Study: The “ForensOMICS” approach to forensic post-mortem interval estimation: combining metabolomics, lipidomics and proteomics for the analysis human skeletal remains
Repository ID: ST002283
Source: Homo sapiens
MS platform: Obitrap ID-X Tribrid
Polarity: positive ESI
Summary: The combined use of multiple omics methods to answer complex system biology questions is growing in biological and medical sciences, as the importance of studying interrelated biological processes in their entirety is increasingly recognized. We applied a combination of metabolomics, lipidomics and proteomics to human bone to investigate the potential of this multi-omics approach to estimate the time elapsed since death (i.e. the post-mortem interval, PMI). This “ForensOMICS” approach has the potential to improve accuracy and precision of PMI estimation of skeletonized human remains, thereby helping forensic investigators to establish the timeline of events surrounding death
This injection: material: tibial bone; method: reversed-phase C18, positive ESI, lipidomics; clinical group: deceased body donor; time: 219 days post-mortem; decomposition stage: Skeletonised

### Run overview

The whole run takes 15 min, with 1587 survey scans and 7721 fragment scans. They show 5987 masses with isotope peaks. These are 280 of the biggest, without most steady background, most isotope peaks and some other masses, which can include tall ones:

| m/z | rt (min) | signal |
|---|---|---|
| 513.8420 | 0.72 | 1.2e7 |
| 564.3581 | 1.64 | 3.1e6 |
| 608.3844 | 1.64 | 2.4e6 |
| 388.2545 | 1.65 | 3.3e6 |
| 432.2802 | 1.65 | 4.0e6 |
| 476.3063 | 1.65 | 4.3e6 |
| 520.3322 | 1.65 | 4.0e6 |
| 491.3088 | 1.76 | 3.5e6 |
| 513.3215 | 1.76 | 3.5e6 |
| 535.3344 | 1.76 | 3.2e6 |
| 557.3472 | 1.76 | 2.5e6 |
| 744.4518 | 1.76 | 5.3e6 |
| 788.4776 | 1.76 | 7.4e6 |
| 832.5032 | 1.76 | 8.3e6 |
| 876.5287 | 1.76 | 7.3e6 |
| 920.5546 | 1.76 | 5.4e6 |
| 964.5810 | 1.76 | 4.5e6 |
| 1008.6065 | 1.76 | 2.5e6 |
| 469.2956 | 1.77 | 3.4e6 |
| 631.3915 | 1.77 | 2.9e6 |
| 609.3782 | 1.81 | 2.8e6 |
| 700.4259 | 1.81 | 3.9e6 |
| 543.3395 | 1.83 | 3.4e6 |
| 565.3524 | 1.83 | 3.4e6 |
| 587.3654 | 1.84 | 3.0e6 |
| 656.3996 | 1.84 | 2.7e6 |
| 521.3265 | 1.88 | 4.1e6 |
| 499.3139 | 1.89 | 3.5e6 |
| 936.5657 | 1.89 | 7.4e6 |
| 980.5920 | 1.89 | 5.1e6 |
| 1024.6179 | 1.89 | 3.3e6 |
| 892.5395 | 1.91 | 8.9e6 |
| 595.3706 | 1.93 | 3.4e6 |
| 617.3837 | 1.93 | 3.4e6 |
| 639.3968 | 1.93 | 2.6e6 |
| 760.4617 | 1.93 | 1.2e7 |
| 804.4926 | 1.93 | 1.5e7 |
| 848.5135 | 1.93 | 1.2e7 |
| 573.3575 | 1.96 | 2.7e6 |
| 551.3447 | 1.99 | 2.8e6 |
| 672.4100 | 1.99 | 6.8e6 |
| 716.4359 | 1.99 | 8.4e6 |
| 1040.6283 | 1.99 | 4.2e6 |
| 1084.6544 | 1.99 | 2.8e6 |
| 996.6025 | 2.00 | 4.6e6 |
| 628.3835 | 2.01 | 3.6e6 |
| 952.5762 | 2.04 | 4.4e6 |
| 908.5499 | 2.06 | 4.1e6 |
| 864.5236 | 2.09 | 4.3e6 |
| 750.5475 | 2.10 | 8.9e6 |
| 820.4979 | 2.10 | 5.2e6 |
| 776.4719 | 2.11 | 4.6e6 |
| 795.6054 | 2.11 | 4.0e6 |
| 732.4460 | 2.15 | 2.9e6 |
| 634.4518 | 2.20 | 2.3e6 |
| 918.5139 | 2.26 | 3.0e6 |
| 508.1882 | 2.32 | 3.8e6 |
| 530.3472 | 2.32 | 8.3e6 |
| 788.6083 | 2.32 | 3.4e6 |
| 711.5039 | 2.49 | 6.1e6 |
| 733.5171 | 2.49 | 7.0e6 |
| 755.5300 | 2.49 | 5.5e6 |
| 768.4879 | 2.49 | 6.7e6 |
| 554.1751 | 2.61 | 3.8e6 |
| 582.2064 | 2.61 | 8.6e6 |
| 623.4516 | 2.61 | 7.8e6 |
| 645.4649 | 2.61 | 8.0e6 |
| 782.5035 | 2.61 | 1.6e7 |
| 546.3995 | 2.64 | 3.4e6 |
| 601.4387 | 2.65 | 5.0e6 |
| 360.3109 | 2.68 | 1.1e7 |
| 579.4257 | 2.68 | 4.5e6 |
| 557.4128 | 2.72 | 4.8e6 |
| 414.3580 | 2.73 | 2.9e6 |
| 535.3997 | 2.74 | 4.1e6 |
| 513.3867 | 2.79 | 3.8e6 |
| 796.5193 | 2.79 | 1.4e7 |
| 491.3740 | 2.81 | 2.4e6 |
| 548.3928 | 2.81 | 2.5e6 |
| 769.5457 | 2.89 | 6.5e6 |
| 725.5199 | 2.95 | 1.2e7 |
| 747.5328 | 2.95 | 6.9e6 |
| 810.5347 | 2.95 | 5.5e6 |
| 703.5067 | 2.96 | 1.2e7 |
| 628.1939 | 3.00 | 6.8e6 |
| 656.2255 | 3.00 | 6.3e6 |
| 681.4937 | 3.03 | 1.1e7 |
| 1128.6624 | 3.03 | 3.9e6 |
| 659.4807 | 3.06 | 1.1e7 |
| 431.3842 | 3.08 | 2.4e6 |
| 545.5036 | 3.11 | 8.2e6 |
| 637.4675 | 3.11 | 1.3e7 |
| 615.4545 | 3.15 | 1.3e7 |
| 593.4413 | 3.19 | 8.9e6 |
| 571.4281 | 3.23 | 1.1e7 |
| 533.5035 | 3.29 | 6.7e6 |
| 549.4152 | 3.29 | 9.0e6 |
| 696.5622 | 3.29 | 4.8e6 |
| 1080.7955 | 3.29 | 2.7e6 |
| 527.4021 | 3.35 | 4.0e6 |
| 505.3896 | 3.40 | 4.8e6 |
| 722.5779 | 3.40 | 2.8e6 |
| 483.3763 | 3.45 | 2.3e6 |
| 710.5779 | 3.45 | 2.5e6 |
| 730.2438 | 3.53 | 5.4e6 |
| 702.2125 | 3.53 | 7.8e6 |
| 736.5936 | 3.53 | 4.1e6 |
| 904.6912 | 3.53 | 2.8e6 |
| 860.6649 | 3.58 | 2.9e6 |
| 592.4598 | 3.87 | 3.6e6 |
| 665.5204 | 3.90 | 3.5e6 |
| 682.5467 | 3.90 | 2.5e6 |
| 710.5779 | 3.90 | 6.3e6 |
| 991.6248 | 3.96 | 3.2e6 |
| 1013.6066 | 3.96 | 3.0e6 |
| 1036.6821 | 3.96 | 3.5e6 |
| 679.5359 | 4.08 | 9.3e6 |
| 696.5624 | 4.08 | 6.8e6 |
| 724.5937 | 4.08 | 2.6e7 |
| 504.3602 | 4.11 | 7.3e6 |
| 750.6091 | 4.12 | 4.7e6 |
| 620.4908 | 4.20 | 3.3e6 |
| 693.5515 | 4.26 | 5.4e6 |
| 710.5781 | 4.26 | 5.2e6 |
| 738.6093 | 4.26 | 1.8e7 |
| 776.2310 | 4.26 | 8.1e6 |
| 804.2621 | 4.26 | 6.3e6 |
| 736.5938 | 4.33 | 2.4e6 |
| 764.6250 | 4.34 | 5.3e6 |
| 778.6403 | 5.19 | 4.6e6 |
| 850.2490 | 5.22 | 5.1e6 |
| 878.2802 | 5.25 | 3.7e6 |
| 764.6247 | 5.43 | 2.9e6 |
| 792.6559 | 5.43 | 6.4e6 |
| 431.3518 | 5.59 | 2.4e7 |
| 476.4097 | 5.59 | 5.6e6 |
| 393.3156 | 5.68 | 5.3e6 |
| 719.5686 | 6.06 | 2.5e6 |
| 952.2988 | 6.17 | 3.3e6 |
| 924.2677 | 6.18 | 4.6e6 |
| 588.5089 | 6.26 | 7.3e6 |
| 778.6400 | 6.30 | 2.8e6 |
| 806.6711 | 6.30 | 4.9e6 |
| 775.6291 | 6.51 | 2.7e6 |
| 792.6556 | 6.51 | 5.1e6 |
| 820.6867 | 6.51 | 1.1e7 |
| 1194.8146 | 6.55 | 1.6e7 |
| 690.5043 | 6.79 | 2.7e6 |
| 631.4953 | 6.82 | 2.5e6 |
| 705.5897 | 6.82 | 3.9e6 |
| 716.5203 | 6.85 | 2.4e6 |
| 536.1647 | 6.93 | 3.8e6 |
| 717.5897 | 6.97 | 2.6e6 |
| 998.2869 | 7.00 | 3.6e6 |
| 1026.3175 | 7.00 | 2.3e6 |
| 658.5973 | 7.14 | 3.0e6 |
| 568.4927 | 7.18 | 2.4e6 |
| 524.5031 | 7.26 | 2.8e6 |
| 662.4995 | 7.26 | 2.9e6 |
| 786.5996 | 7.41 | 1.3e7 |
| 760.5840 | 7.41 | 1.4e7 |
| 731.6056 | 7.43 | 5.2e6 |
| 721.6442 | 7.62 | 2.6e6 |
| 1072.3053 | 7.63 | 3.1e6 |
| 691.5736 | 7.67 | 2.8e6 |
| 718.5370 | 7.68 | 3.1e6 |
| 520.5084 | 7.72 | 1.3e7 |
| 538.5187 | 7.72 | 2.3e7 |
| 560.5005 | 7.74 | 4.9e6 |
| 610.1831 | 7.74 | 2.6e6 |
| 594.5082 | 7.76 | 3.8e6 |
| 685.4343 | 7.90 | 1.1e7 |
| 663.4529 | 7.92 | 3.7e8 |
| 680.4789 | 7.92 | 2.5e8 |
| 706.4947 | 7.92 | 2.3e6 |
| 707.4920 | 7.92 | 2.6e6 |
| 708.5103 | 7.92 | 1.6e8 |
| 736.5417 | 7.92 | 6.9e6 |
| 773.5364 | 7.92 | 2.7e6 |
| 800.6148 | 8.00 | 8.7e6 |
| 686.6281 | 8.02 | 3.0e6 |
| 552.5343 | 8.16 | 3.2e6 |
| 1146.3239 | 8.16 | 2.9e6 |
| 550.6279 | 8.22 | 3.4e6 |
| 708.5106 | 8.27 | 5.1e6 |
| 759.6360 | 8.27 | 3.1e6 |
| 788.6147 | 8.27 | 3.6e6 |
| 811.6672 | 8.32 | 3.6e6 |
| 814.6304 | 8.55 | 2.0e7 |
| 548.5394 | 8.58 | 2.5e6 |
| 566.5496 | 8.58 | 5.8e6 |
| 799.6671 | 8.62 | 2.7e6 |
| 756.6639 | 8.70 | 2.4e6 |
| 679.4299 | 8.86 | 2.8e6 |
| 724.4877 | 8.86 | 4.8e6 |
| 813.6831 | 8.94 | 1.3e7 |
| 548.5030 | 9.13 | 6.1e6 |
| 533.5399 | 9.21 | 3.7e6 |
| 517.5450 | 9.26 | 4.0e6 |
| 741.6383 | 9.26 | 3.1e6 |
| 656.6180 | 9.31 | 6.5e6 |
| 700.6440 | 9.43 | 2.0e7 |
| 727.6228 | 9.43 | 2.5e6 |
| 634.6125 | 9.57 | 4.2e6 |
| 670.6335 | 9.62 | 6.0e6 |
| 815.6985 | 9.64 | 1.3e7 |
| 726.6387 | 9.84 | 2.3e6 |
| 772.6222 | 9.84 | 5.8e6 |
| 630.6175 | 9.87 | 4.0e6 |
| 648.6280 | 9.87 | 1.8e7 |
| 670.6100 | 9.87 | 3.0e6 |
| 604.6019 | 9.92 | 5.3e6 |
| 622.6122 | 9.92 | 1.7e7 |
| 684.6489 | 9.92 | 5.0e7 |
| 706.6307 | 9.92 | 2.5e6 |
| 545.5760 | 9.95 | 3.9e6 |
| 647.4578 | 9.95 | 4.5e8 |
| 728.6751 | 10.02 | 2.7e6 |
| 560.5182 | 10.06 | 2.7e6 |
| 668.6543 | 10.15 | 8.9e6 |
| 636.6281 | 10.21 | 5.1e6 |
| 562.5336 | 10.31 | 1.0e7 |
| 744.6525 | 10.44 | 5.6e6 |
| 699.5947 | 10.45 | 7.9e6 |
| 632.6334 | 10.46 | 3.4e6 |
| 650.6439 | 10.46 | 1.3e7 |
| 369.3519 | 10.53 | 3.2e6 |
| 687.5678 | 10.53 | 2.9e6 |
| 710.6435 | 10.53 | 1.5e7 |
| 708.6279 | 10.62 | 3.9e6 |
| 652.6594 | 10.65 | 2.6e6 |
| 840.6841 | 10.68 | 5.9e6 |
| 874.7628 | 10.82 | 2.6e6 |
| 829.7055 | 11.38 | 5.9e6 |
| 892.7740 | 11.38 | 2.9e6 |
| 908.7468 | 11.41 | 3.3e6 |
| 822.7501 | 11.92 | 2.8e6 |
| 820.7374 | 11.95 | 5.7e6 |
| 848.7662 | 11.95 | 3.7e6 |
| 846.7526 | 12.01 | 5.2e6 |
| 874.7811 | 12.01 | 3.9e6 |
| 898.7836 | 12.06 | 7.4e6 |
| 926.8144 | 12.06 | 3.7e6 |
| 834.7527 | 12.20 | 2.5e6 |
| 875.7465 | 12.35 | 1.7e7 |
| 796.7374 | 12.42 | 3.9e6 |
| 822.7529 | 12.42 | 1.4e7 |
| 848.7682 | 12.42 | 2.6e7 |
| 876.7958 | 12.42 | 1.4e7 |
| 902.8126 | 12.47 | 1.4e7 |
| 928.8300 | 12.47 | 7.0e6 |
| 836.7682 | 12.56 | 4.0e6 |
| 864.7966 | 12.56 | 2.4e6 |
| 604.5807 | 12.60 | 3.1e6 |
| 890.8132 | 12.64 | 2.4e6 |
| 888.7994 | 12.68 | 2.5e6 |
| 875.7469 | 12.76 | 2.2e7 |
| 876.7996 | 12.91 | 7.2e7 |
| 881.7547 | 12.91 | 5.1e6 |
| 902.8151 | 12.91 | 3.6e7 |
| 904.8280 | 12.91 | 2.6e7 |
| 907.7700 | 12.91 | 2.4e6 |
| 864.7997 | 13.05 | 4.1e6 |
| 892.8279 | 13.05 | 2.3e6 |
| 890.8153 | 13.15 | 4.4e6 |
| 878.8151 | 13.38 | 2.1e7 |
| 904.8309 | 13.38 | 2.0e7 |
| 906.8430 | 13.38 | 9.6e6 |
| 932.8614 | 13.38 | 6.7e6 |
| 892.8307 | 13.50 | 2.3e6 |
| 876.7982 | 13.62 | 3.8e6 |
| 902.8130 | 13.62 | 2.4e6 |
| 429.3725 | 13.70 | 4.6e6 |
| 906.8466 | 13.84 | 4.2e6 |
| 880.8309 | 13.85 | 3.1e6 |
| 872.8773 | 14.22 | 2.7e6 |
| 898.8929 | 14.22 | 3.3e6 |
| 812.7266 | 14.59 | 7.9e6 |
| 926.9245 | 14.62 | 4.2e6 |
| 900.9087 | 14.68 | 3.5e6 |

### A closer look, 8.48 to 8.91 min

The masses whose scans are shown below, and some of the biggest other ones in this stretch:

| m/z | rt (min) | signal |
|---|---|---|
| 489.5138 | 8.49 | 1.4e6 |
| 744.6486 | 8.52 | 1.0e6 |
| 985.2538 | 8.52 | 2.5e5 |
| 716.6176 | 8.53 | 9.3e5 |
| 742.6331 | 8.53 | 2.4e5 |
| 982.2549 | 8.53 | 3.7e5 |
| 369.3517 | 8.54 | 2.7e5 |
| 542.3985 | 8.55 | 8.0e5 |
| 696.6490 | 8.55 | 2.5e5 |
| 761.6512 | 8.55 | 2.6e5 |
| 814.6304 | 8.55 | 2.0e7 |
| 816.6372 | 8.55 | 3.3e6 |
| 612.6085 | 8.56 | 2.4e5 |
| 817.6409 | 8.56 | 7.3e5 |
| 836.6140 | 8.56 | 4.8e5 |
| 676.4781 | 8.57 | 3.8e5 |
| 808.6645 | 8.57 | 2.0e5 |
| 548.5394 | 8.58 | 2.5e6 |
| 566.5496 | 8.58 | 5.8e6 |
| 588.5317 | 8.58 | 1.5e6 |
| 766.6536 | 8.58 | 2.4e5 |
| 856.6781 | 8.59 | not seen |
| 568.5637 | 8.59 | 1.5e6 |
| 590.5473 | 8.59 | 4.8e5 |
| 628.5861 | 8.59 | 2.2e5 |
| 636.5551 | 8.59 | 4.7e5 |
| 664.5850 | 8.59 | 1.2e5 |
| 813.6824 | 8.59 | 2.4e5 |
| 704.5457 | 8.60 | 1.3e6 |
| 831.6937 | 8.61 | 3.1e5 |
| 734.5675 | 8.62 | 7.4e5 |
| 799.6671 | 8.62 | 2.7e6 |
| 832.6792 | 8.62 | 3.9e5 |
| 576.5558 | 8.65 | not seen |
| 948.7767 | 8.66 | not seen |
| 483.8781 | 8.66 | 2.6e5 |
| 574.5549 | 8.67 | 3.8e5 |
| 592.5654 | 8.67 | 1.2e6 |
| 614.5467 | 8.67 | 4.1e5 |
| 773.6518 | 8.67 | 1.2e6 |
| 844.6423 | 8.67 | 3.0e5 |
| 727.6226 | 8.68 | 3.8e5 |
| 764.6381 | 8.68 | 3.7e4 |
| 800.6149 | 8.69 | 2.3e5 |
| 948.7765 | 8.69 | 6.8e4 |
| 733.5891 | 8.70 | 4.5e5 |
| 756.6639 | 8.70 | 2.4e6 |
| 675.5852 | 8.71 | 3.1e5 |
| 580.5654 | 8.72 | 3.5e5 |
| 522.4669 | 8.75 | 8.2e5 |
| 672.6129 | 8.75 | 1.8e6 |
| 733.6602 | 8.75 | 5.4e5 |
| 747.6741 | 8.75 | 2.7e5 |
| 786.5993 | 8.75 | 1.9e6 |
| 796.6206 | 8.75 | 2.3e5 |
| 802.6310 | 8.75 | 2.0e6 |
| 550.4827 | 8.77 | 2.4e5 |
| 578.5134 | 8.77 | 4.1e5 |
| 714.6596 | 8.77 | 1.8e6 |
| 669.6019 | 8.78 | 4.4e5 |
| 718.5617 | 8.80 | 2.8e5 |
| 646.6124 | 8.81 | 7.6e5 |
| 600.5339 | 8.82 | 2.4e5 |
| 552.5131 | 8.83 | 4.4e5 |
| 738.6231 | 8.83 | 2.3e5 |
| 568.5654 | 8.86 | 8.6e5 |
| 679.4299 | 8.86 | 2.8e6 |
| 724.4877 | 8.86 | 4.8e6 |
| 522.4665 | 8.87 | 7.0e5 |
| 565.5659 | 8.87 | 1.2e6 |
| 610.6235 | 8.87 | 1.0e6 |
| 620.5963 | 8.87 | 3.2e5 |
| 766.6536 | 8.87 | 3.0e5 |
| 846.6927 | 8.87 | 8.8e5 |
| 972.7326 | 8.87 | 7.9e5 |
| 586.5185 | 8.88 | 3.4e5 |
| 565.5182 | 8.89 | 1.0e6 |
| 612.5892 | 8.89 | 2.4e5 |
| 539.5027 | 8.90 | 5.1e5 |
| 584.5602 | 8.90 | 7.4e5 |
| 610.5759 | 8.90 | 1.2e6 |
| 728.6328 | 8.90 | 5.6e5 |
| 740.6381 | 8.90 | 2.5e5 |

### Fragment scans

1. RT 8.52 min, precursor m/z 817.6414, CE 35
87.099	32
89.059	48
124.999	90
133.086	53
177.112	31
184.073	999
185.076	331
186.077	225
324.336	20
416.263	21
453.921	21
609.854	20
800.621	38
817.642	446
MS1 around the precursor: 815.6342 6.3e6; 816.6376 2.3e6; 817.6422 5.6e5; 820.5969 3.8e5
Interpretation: Tentative composition C45H90N2O8P+. This ion alone may not settle the call. Estimated probability 0.83.
Peak formulas, by exact mass: 124.999 C2H6O4P+; 184.073 C5H15NO4P+; 817.642 precursor

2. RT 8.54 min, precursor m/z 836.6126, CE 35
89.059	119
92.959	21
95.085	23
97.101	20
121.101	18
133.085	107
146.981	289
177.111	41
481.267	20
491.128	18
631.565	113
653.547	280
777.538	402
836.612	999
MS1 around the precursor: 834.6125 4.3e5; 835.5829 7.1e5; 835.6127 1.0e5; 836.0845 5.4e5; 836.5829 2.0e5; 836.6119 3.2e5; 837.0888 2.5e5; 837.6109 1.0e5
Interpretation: Lipid PC 38:2 (C46H88NO8P, [M+Na]+); chains and positions are not fixed. This ion alone may not settle the call. Estimated probability 0.93.
Peak formulas, by exact mass: 95.085 C7H11+; 97.101 C7H13+; 121.101 C9H13+; 146.981 C2H5NaO4P+; 481.267 C24H43NaO6P+; 631.565 C41H75O4+; 777.538 C43H79NaO8P+ (loss of C3H9N); 836.612 precursor

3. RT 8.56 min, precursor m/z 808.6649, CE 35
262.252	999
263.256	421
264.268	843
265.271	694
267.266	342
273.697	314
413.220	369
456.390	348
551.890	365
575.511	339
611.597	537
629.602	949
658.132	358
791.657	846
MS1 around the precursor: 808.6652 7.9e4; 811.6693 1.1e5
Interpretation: Lipid: HexCer 42:3;O2 (C48H89NO8, [M+H]+).
Peak formulas, by exact mass: 262.252 C18H32N+; 264.268 C18H34N+; 611.597 C39H79O4+; 629.602 C46H77+

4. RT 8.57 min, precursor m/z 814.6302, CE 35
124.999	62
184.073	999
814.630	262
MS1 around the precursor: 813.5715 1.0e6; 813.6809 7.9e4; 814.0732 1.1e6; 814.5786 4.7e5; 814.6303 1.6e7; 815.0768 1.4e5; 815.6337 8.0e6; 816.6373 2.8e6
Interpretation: Appears at about the same time as scan 2, and together they fit one molecule, C46H88NO8P, as [M+Na]+ there and [M+H]+ here. The ion is then C46H89NO8P+.
Peak formulas, by exact mass: 124.999 C2H6O4P+; 184.073 C5H15NO4P+; 814.630 precursor

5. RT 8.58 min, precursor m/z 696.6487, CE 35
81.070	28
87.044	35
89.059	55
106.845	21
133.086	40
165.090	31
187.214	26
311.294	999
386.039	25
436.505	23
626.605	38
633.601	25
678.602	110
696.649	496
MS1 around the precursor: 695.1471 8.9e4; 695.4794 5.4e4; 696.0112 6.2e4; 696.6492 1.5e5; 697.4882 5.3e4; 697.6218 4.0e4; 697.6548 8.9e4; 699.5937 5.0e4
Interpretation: Tentative composition C43H86NO5+. Estimated probability 0.72.
Peak formulas, by exact mass: 311.294 C20H39O2+; 696.649 precursor

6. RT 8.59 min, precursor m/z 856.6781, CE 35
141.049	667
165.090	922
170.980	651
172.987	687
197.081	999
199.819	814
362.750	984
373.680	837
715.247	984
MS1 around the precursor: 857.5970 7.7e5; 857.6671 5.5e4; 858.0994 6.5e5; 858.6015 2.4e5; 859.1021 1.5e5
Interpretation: A weak lead: PE 44:2, C49H94NO8P, [M+H]+.

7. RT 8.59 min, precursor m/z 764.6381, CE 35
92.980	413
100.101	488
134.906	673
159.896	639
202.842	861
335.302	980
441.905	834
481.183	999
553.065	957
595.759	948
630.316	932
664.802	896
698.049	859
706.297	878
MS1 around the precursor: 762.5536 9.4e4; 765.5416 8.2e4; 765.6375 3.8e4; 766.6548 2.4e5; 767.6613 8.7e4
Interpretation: Tentative composition C46H86NO7+. A better scan would help confirm this. Some main peaks are unassigned, so the spectrum may be mixed.

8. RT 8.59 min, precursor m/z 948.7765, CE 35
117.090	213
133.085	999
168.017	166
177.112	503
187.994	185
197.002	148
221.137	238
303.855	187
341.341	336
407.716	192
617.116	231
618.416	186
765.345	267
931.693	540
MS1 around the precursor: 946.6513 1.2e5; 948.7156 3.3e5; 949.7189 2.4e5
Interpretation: A weak lead: PA O-54:6, C57H103O7P, [M+NH4]+. Estimated probability 0.67.
Peak formulas, by exact mass: 117.090 C6H13O2+; 341.341 C22H45O2+

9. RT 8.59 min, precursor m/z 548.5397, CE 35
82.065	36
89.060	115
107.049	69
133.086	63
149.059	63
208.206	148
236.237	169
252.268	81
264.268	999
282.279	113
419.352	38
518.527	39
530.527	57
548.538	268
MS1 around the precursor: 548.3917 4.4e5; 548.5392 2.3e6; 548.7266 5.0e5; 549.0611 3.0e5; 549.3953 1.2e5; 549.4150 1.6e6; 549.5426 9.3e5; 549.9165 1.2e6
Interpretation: Ion formula C36H70NO2+; adduct and structure open. Estimated probability 1.00.
Peak formulas, by exact mass: 107.049 C7H7O+; 208.206 C14H26N+; 236.237 C16H30N+; 252.268 C17H34N+; 264.268 C18H34N+; 282.279 C18H36NO+; 530.527 C36H68NO+ (loss of H2O); 548.538 precursor

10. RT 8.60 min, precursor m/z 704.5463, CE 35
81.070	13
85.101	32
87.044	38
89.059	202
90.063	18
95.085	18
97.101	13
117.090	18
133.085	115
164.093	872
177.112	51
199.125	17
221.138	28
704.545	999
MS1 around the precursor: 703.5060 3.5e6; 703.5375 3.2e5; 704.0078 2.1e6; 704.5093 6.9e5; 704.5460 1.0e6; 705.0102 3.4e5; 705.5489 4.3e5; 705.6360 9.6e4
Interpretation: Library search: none. No confident formula. Low-mass fragments fit 164.093 C7H10N5+, 89.059 C4H9O2+. Commonly read as 89.059 (polyethylene glycol unit), though other structures fit. The spectrum may be mixed.

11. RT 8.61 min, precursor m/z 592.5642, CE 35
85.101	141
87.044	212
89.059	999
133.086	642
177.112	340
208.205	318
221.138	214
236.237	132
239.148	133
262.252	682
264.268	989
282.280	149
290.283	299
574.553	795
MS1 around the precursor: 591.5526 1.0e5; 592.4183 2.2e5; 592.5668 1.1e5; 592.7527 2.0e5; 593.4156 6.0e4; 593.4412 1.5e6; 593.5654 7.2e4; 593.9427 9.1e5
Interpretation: A weak lead: Cer 38:2;O2, C38H73NO3, [M+H]+. Estimated probability 0.67. The spectrum may be mixed.
Peak formulas, by exact mass: 85.101 C6H13+; 87.044 C4H7O2+; 208.205 C14H26N+; 236.237 C16H30N+; 262.252 C18H32N+; 264.268 C18H34N+; 290.283 C20H36N+; 574.553 C38H72NO2+ (loss of H2O)

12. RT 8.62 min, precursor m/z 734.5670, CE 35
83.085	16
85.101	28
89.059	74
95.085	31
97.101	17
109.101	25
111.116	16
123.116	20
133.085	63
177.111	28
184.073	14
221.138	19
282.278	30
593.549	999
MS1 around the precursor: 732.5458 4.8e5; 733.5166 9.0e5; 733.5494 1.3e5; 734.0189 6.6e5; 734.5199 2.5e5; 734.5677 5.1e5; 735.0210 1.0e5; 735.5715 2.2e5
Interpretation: Ion formula C40H81NO8P+; adduct and structure open. Estimated probability 1.00. Likely class: Glycerophospholipids.
Peak formulas, by exact mass: 593.549 C38H73O4+

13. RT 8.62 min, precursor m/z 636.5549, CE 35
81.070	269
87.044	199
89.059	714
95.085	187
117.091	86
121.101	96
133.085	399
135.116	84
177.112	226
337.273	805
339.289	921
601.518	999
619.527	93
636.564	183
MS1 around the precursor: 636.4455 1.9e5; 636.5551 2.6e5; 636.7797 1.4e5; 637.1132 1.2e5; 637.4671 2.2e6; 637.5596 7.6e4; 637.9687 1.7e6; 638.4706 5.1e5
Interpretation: Ion C39H74NO5+, likely [M+NH4]+ of C39H70O5; structure open. Estimated probability 0.98.
Peak formulas, by exact mass: 81.070 C6H9+; 87.044 C4H7O2+; 95.085 C7H11+; 117.091 C6H13O2+; 121.101 C9H13+; 135.116 C10H15+; 337.273 C21H37O3+; 339.289 C21H39O3+; 601.518 C39H69O4+ (loss of H2O + NH3); 619.527 C39H71O5+ (loss of NH3)

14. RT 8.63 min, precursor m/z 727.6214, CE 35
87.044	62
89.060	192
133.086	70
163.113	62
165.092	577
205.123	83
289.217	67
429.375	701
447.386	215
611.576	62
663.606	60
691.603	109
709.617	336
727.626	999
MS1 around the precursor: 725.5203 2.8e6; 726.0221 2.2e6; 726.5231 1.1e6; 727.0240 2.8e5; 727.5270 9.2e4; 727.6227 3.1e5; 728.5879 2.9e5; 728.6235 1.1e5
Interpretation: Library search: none. No confident formula. Low-mass fragments fit 89.060 C4H9O2+, 87.044 C4H7O2+. Commonly read as 89.060 (polyethylene glycol unit), though other structures fit. The spectrum may be mixed.

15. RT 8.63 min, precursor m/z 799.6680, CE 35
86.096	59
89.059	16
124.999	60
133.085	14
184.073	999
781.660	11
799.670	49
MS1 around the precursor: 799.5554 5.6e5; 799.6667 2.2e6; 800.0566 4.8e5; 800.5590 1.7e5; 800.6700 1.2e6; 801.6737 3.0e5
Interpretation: SM 41:2;O2, C46H91N2O6P, [M+H]+; sphingomyelin by its class-specific fragments.
Peak formulas, by exact mass: 86.096 C5H12N+; 124.999 C2H6O4P+; 184.073 C5H15NO4P+; 799.670 precursor

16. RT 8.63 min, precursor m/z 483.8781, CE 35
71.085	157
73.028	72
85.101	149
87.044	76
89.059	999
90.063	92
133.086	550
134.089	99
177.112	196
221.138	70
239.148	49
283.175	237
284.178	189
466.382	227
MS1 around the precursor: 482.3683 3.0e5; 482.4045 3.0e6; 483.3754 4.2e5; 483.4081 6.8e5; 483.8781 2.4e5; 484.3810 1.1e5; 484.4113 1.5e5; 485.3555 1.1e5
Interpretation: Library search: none. No confident formula. Low-mass fragments fit 89.059 C4H9O2+, 87.044 C4H7O2+, 85.101 C6H13+, 73.028 C3H5O2+, 71.085 C5H11+. Commonly read as 89.059 (polyethylene glycol unit), though other structures fit. The spectrum may be mixed.

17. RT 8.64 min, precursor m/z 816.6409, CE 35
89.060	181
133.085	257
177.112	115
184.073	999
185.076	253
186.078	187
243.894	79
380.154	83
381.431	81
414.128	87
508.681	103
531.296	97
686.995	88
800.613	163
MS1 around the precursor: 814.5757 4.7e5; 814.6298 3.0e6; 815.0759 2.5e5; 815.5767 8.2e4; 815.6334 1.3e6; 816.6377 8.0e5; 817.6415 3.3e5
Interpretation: Probably PC 38:2, C46H88NO8P, as [M+H]+. The selected precursor is its M+2 isotope peak. Estimated probability 0.79.

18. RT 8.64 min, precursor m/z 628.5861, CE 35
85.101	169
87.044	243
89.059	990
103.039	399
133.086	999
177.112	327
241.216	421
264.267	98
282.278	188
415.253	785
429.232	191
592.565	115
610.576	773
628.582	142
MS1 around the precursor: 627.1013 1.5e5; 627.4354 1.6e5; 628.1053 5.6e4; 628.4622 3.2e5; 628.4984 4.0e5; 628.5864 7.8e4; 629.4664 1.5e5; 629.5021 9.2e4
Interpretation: Lipid Cer 38:0;O4 (C38H77NO5, [M+H]+); chains and positions are not fixed. Estimated probability 0.92.
Peak formulas, by exact mass: 85.101 C6H13+; 87.044 C4H7O2+; 103.039 C4H7O3+; 241.216 C15H29O2+; 264.267 C18H34N+; 282.278 C18H36NO+; 592.565 C38H74NO3+ (loss of 2 H2O); 610.576 C38H76NO4+ (loss of H2O); 628.582 precursor

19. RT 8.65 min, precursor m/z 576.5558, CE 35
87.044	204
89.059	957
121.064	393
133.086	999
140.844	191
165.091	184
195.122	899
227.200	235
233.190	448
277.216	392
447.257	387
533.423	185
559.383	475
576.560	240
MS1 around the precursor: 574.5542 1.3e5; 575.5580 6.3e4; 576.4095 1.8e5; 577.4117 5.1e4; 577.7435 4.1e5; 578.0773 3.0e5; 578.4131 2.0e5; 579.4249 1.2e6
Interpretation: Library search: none. No confident formula. Low-mass fragments fit 165.091 C10H13O2+, 121.064 C8H9O+, 89.059 C4H9O2+, 87.044 C4H7O2+. Commonly read as 89.059 (polyethylene glycol unit), though other structures fit.

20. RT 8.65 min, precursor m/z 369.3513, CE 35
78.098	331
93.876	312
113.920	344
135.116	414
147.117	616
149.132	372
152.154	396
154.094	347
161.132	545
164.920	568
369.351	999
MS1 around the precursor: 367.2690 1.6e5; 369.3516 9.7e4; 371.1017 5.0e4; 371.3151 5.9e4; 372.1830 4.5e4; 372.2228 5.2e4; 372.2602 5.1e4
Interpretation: Ion formula C27H45+; adduct and structure open. A better scan would help confirm this.

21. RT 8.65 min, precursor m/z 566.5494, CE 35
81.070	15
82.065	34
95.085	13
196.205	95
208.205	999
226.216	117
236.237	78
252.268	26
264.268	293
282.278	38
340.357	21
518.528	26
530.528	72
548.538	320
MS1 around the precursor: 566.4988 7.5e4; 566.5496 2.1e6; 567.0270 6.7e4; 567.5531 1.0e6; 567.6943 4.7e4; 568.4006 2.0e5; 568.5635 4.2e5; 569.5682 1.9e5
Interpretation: A weak lead: Cer 36:1;O2, C36H71NO3, [M+H]+. Estimated probability 0.63.
Peak formulas, by exact mass: 196.205 C13H26N+; 208.205 C14H26N+; 226.216 C14H28NO+; 236.237 C16H30N+; 264.268 C18H34N+; 530.528 C36H68NO+ (loss of 2 H2O); 548.538 C36H70NO2+ (loss of H2O)

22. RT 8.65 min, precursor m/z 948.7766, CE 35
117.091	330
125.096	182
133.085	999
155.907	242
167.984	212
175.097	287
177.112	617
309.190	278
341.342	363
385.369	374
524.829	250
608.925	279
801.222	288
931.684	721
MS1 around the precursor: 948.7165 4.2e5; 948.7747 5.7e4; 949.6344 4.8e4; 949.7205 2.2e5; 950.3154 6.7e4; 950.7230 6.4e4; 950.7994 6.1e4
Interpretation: Tentative composition C57H104NO9+. The selected precursor is its M+2 isotope peak. Estimated probability 0.62. The spectrum may be mixed.

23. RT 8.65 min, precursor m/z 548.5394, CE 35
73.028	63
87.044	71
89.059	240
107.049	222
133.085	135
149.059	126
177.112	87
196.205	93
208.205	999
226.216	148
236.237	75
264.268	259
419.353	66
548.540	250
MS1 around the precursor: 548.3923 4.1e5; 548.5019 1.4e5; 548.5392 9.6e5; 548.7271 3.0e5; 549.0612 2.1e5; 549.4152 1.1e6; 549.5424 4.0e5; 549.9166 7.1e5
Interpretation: Comes out with scan 21, and together they fit one molecule, C36H71NO3, as [M+H]+ there and [M+H-H2O]+ here. A weak lead: Cer 36:1;O2, C36H71NO3, [M+H-H2O]+. Estimated probability 0.56. The spectrum may be mixed.
Peak formulas, by exact mass: 73.028 C3H5O2+; 87.044 C4H7O2+; 107.049 C7H7O+; 196.205 C13H26N+; 208.205 C14H26N+; 226.216 C14H28NO+; 236.237 C16H30N+; 264.268 C18H34N+; 548.540 precursor

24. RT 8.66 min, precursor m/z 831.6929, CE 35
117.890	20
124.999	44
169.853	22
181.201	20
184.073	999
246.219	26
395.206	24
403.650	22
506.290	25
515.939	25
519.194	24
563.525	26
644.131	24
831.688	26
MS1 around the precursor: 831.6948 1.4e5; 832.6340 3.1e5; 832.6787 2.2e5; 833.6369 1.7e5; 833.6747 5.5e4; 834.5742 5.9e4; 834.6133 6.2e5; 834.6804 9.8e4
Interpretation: Ion C47H96N2O7P+, likely [M+H]+ of C47H95N2O7P; structure open. Estimated probability 0.76.
Peak formulas, by exact mass: 124.999 C2H6O4P+; 184.073 C5H15NO4P+; 831.688 precursor

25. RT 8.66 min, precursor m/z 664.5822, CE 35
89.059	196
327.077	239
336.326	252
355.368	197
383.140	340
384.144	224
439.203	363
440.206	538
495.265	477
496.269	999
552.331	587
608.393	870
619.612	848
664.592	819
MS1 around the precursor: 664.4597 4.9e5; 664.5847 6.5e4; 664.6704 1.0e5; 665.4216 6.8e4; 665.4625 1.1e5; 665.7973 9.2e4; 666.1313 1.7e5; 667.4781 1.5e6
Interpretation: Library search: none. No confident formula. Low-mass fragments fit 89.059 C4H9O2+. Commonly read as 89.059 (polyethylene glycol unit), though other structures fit. The spectrum may be mixed.

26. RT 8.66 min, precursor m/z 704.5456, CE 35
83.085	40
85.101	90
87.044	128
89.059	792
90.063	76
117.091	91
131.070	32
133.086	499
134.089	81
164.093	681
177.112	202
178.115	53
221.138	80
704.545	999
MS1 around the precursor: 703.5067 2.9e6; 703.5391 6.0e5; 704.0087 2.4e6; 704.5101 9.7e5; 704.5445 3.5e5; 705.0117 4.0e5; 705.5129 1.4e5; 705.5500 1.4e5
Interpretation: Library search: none. No confident formula. Low-mass fragments fit 164.093 C7H10N5+, 117.091 C6H13O2+, 89.059 C4H9O2+, 87.044 C4H7O2+, 85.101 C6H13+, 83.085 C6H11+. Commonly read as 89.059 (polyethylene glycol unit), though other structures fit. The spectrum may be mixed.

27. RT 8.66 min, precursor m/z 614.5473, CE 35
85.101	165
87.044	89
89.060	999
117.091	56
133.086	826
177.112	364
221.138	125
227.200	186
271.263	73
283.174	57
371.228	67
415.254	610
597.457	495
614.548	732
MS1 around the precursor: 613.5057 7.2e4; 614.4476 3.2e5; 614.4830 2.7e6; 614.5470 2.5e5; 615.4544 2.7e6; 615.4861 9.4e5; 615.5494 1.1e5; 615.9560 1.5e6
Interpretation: Appears at about the same time as scan 11, and together they fit one molecule, C38H73NO3, as [M+H]+ there and [M+Na]+ here. Probably Cer 38:2;O2, C38H73NO3, as [M+Na]+. This ion alone may not settle the call. Estimated probability 0.83. The spectrum may be mixed.
Peak formulas, by exact mass: 85.101 C6H13+; 87.044 C4H7O2+; 117.091 C6H13O2+; 227.200 C14H27O2+; 271.263 C17H35O2+; 614.548 precursor

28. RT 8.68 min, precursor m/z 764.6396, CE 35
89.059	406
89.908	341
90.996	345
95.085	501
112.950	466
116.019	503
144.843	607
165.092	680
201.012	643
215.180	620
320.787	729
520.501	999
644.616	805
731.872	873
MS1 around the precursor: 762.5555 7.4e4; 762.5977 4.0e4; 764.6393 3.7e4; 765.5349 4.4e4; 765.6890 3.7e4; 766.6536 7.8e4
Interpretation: Tentative composition C46H86NO7+. A better scan would help confirm this.

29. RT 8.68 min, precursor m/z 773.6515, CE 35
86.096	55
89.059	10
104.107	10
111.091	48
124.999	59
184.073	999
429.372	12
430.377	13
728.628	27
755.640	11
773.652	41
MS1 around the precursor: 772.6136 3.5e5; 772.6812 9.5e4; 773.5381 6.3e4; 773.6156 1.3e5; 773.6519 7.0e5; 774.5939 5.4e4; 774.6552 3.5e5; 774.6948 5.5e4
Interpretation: Fragments are those of a sphingomyelin. Mass fits SM 39:1;O2, C44H89N2O6P, as [M+H]+.
Peak formulas, by exact mass: 86.096 C5H12N+; 111.091 C6H11N2+; 124.999 C2H6O4P+; 184.073 C5H15NO4P+; 773.652 precursor

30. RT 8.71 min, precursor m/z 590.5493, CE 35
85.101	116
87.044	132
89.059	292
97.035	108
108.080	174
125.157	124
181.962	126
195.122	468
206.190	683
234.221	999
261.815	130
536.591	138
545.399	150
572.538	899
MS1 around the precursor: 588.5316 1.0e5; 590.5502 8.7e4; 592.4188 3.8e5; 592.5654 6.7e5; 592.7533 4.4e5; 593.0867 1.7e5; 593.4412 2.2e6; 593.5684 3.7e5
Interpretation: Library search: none. No confident formula. Neutral losses: H2O to 572.538. Low-mass fragments fit 108.080 C7H10N+, 89.059 C4H9O2+, 87.044 C4H7O2+, 85.101 C6H13+. Commonly read as 89.059 (polyethylene glycol unit), though other structures fit.

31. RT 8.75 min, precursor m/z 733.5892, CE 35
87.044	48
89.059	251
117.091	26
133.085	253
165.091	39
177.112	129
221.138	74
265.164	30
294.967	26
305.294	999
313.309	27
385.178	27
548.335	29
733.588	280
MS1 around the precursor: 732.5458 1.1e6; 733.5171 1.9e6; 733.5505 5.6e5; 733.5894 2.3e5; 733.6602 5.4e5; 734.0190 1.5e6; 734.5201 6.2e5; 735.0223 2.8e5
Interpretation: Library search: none. No confident formula. Low-mass fragments fit 89.059 C4H9O2+. Commonly read as 89.059 (polyethylene glycol unit), though other structures fit. The spectrum may be mixed.

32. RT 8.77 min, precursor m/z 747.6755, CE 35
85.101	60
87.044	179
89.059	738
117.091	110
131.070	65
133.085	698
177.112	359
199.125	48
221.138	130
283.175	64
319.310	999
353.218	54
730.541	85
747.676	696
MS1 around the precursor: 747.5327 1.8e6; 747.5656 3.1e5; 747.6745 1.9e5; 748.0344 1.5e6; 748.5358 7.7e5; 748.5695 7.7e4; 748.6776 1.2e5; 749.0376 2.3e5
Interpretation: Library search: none. No confident formula. Low-mass fragments fit 131.070 C6H11O3+, 117.091 C6H13O2+, 89.059 C4H9O2+, 87.044 C4H7O2+, 85.101 C6H13+. Commonly read as 89.059 (polyethylene glycol unit), though other structures fit. The spectrum may be mixed.

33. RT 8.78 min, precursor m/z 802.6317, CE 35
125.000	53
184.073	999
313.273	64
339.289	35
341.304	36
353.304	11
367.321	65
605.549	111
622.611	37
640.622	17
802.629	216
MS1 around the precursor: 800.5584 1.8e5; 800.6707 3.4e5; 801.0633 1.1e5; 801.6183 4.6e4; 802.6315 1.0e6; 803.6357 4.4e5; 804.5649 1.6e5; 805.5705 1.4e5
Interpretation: Fragments are those of a phosphatidylcholine. Mass fits PC 37:1, C45H88NO8P, as [M+H]+. Only the total of carbons and double bonds is known.
Peak formulas, by exact mass: 125.000 C2H6O4P+; 184.073 C5H15NO4P+; 313.273 C19H37O3+; 367.321 C23H43O3+; 605.549 C39H73O4+; 802.629 precursor

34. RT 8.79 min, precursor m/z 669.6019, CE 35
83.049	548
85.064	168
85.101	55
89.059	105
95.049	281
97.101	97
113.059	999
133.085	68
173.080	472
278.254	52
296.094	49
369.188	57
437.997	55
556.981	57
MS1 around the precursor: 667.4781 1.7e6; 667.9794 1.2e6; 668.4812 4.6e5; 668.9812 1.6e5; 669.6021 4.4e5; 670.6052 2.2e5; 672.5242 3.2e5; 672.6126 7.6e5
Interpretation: Ion C41H81O6+, likely [M+H]+ of C41H80O6; structure open. Estimated probability 0.76.
Peak formulas, by exact mass: 83.049 C5H7O+; 85.064 C5H9O+; 85.101 C6H13+; 95.049 C6H7O+; 97.101 C7H13+; 113.059 C6H9O2+; 173.080 C8H13O4+

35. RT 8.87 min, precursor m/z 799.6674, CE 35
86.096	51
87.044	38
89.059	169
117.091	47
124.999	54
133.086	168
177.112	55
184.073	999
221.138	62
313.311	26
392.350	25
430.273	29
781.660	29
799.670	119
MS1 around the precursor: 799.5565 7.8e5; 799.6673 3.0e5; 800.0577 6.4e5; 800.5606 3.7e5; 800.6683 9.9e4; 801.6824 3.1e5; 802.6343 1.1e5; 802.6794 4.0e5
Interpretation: Lipid SM 41:2;O2 (C46H91N2O6P, [M+H]+); chains and positions are not fixed. Estimated probability 0.94.
Peak formulas, by exact mass: 86.096 C5H12N+; 117.091 C6H13O2+; 124.999 C2H6O4P+; 184.073 C5H15NO4P+; 799.670 precursor

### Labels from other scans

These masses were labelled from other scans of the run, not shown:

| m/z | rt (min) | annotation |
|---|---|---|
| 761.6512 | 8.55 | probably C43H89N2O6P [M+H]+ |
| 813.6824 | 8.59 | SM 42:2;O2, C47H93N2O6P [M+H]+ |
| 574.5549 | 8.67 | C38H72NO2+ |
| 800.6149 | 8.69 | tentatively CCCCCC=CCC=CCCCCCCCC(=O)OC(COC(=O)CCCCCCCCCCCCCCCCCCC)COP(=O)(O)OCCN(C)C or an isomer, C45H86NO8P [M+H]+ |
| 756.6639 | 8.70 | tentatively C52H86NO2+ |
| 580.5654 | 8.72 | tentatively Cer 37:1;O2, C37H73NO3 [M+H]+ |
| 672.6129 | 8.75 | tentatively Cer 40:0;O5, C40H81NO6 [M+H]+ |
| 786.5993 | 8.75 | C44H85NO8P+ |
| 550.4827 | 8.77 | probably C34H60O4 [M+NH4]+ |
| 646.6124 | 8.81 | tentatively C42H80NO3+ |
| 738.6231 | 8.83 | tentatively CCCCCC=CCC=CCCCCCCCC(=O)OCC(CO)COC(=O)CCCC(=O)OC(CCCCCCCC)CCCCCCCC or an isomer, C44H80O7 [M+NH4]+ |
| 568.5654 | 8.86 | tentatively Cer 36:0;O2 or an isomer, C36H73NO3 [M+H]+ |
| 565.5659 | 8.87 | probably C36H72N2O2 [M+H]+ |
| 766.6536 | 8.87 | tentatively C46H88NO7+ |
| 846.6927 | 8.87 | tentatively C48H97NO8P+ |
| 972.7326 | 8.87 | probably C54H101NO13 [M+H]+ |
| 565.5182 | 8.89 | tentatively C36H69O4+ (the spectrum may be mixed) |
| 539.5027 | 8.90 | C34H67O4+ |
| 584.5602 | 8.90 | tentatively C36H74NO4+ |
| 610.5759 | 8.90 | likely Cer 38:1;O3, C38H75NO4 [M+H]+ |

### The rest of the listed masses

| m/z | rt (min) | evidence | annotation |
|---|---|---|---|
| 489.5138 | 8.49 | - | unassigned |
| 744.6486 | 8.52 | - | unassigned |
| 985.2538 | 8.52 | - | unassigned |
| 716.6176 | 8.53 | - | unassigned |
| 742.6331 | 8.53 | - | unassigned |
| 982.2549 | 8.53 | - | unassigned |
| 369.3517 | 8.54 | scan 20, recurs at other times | probably C27H45+ (perhaps background, or a peak's tail) |
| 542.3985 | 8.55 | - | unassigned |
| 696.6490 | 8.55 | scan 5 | tentatively C43H86NO5+ |
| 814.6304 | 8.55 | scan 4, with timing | probably [M+H]+ of the molecule that gives 836.6140 (likely PC 38:2) |
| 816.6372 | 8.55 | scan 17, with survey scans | probably an isotope peak of 814.6304 |
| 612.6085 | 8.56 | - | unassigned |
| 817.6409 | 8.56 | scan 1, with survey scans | probably an isotope peak of 814.6304, and not the ion that its scan alone suggests |
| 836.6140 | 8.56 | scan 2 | likely PC 38:2, C46H88NO8P [M+Na]+ |
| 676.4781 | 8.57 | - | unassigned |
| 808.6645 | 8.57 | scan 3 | HexCer 42:3;O2, C48H89NO8 [M+H]+ |
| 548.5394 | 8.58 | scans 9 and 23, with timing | probably [M+H-H2O]+ of the molecule that gives 566.5496 (tentatively Cer 36:1;O2) |
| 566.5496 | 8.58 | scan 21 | tentatively Cer 36:1;O2, C36H71NO3 [M+H]+ |
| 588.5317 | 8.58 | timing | probably [M+Na]+ of the molecule that gives 566.5496 (tentatively Cer 36:1;O2) |
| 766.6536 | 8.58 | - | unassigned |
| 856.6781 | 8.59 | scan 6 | tentatively PE 44:2, C49H94NO8P [M+H]+ (not in the survey scan, so doubtful) |
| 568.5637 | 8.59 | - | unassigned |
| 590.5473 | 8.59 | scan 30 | unassigned |
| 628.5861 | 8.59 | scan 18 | Cer 38:0;O4, C38H77NO5 [M+H]+ |
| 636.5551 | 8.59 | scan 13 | probably C39H70O5 [M+NH4]+ |
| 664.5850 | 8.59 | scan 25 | unassigned |
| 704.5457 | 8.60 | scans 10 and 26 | unassigned |
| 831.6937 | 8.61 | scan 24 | probably C47H95N2O7P [M+H]+ |
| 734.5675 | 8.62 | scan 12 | C40H81NO8P+ |
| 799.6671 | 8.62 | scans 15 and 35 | SM 41:2;O2, C46H91N2O6P [M+H]+ |
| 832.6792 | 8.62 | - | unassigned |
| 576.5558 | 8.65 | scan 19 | unassigned |
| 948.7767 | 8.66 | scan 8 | tentatively PA O-54:6, C57H103O7P [M+NH4]+ (not in the survey scan, so doubtful) |
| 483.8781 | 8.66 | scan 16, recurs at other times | unassigned (perhaps background, or a peak's tail) |
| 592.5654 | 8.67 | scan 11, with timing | probably [M+H]+ of the molecule that gives 614.5467 (likely Cer 38:2;O2) |
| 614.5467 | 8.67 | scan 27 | likely Cer 38:2;O2, C38H73NO3 [M+Na]+ (the spectrum may be mixed) |
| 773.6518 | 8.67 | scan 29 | SM 39:1;O2, C44H89N2O6P [M+H]+ |
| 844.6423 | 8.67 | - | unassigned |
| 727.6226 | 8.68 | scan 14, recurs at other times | unassigned (perhaps background, or a peak's tail) |
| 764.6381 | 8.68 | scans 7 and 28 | tentatively C46H86NO7+ (the spectrum may be mixed) |
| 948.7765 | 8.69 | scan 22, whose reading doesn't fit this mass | unassigned |
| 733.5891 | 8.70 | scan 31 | unassigned |
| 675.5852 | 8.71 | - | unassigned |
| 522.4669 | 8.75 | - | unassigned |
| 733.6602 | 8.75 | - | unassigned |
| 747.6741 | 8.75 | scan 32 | unassigned |
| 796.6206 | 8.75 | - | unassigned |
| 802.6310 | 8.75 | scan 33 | PC 37:1, C45H88NO8P [M+H]+ |
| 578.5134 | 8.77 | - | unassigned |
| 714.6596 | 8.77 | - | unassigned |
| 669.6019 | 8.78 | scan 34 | probably C41H80O6 [M+H]+ |
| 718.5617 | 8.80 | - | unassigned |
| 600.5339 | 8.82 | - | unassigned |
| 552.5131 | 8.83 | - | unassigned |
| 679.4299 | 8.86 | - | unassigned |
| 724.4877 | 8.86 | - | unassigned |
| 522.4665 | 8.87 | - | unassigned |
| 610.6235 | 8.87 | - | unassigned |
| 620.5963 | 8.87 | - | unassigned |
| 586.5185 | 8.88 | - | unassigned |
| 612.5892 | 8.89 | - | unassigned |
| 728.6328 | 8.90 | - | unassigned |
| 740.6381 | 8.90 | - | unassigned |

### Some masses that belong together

- At 8.56 min, 2 masses probably come from one molecule, likely PC 38:2 (C46H88NO8P): 836.6140 [M+Na]+ and 814.6304 [M+H]+.
- At 8.58 min, 3 masses probably come from one molecule, tentatively Cer 36:1;O2 (C36H71NO3): 566.5496 [M+H]+, 588.5317 [M+Na]+ and 548.5394 [M+H-H2O]+.
- At 8.67 min, 2 masses probably come from one molecule, likely Cer 38:2;O2 (C38H73NO3): 614.5467 [M+Na]+ and 592.5654 [M+H]+.